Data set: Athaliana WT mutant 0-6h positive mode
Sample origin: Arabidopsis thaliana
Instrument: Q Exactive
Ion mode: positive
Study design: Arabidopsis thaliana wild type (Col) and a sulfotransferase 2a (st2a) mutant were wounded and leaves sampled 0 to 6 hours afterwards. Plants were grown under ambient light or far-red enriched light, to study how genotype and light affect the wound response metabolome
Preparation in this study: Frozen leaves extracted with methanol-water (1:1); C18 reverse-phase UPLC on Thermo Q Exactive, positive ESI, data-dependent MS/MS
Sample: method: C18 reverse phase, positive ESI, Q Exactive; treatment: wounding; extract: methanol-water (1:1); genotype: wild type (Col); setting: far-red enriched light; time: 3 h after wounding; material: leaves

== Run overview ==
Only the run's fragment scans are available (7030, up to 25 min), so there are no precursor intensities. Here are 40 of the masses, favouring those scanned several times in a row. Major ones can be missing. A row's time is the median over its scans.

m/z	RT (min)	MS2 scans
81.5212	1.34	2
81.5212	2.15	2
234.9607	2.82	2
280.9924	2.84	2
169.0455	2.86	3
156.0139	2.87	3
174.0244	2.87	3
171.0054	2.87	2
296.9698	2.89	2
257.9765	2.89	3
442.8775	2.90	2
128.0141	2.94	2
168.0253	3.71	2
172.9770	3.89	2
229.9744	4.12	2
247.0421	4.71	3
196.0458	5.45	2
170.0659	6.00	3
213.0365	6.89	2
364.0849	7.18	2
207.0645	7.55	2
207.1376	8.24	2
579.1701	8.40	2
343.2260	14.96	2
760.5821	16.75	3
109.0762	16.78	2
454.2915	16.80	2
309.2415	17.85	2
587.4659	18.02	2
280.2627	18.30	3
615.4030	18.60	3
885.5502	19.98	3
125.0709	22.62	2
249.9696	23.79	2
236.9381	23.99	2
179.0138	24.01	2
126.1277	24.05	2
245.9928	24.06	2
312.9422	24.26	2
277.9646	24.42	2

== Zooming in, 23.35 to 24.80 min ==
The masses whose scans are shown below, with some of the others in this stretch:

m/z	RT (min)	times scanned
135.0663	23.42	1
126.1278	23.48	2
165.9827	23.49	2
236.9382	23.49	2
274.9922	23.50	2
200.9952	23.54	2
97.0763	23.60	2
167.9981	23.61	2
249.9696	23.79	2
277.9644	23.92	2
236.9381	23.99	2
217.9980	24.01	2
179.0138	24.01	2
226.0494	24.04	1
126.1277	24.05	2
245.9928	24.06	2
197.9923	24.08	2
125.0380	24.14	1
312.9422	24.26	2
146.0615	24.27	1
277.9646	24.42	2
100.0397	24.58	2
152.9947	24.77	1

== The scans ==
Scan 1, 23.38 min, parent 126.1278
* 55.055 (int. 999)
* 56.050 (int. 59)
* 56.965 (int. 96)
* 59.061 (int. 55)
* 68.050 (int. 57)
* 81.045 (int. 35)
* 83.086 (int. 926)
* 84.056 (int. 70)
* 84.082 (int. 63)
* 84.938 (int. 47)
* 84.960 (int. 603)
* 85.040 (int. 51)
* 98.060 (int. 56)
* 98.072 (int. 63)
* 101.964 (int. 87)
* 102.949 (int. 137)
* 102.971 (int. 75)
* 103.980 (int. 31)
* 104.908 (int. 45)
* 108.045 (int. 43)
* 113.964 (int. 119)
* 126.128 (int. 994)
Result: The ion is C8H16N+. (p = 0.99).
Peak formulas, by exact mass:
- m/z 55.055 C4H7+ loss of C4H9N
- m/z 56.050 C3H6N+ loss of C5H10
- m/z 68.050 C4H6N+ loss of C4H10
- m/z 83.086 C6H11+ loss of C2H5N
- m/z 84.082 C5H10N+ loss of C3H6
- m/z 126.128 C8H16N+ (precursor)

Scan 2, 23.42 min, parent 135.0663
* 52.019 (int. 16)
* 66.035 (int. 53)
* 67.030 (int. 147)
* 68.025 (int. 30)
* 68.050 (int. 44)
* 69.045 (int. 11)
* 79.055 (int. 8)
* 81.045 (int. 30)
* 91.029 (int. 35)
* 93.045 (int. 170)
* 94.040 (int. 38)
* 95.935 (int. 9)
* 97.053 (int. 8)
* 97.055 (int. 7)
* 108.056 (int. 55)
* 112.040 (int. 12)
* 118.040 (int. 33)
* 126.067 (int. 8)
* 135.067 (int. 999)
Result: Likely formula C6H6N4 ([M+H]+, ion C6H7N4+). (p = 0.99).
Candidates for C6H6N4 [M+H]+, with the chance of each:
- (4-methylpyrimidin-2-yl)cyanamide, Cc1ccnc(NC#N)n1 (13%)
- 2,5-dimethylimidazo[4,5-d]imidazole, CC1=NC2=NC(C)=NC2=N1 (4%)
- not listed (83%)
Peak formulas, by exact mass:
- m/z 52.019 C3H2N+ loss of C3H5N3
- m/z 66.035 C4H4N+ loss of C2H3N3
- m/z 67.030 C3H3N2+ loss of C3H4N2
- m/z 68.050 C4H6N+ loss of C2HN3
- m/z 69.045 C3H5N2+ loss of C3H2N2
- m/z 81.045 C4H5N2+ loss of C2H2N2
- m/z 91.029 C5H3N2+ loss of CH4N2
- m/z 93.045 C5H5N2+ loss of CH2N2
- m/z 94.040 C4H4N3+ loss of C2H3N
- m/z 108.056 C5H6N3+ loss of HCN
- m/z 118.040 C6H4N3+ loss of NH3
- m/z 135.067 C6H7N4+ (precursor)

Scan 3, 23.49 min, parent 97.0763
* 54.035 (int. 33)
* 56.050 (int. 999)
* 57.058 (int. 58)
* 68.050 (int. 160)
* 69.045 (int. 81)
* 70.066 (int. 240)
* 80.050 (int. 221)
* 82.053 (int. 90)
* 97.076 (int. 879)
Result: The ion is C5H9N2+. (p = 1.00).
Peak formulas, by exact mass:
- m/z 56.050 C3H6N+ loss of C2H3N
- m/z 68.050 C4H6N+ loss of CH3N
- m/z 69.045 C3H5N2+ loss of C2H4
- m/z 70.066 C4H8N+ loss of HCN
- m/z 80.050 C5H6N+ loss of NH3
- m/z 97.076 C5H9N2+ (precursor)

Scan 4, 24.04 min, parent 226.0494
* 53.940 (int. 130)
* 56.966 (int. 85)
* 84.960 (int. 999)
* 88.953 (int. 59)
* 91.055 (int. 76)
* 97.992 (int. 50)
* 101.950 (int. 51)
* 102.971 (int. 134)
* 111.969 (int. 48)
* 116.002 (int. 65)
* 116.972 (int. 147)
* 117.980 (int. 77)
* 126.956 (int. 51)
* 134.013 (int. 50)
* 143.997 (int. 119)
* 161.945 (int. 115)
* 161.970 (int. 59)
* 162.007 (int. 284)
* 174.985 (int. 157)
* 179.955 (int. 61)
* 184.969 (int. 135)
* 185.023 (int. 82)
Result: Likely inorganic or metal-containing ion. (p = 0.80)

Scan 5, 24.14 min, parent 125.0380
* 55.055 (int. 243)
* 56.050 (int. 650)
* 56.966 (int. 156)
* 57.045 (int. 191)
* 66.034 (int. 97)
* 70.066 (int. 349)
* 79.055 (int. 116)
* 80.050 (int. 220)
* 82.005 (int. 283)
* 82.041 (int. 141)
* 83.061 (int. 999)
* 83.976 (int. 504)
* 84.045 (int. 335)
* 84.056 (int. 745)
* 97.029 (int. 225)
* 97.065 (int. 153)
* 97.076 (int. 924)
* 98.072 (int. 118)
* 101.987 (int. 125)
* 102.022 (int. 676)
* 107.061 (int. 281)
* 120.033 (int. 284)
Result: No annotation.

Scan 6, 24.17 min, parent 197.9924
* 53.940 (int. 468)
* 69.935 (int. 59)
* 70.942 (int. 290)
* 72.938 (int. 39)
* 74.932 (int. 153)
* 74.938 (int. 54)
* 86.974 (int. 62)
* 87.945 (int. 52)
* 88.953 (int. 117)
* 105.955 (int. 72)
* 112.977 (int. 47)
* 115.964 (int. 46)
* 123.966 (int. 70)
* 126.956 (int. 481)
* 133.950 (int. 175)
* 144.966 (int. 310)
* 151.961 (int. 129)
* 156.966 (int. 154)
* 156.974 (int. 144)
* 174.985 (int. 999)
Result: Likely inorganic or metal-containing ion. (p = 0.80)

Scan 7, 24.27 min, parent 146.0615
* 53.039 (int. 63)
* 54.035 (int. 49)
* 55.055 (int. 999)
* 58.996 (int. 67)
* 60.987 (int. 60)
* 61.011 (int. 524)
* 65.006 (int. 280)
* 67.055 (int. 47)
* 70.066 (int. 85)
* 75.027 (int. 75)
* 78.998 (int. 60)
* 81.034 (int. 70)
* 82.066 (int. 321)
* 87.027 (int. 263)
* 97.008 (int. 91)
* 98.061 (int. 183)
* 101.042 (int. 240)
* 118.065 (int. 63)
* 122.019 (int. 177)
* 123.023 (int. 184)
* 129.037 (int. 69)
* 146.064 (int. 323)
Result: Likely formula C6H11NOS ([M+H]+, ion C6H12NOS+). (p = 0.70).
Peak formulas, by exact mass:
- m/z 53.039 C4H5+ loss of C2H7NOS
- m/z 54.035 C3H4N+ loss of C3H8OS
- m/z 55.055 C4H7+ loss of C2H5NOS
- m/z 58.996 C2H3S+ loss of C4H9NO
- m/z 61.011 C2H5S+ loss of C4H7NO
- m/z 65.006 CH5OS+ loss of C5H7N
- m/z 67.055 C5H7+ loss of CH5NOS
- m/z 70.066 C4H8N+ loss of C2H4OS
- m/z 75.027 C3H7S+ loss of C3H5NO
- m/z 81.034 C5H5O+
- m/z 82.066 C5H8N+ loss of CH4OS
- m/z 87.027 C4H7S+ loss of C2H5NO
- m/z 98.061 C5H8NO+ loss of CH4S
- m/z 101.042 C5H9S+ loss of CH3NO
- m/z 129.037 C6H9OS+ loss of NH3
- m/z 146.064 C6H12NOS+ (precursor)

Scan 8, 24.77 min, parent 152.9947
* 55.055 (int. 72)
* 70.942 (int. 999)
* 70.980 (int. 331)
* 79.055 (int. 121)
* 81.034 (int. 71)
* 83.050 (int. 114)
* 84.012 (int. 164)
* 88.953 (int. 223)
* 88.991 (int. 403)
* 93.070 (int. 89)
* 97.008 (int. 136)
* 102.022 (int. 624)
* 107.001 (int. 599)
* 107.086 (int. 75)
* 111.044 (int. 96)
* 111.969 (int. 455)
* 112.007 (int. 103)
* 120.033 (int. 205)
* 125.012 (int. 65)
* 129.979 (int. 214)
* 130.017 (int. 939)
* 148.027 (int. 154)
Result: Unassigned.

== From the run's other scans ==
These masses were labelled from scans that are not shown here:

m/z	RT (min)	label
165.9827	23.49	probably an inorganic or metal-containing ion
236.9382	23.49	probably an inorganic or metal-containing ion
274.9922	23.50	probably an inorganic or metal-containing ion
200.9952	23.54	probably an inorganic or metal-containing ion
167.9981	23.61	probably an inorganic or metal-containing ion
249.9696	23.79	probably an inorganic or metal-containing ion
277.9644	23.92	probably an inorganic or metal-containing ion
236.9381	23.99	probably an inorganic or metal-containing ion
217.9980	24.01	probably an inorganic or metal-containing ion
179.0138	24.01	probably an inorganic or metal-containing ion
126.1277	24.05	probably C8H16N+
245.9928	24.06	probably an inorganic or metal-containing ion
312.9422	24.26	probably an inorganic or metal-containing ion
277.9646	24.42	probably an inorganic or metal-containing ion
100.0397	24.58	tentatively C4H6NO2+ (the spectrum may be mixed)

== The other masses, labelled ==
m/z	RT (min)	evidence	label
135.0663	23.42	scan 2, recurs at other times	probably C6H6N4 [M+H]+ (perhaps background, or a peak's tail)
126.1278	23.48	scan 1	C8H16N+
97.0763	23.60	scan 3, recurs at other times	C5H9N2+ (perhaps background, or a peak's tail)
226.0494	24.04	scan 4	probably an inorganic or metal-containing ion
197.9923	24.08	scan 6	probably an inorganic or metal-containing ion
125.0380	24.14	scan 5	unknown
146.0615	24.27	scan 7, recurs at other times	probably C6H11NOS [M+H]+ (perhaps background, or a peak's tail)
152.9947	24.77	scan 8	unknown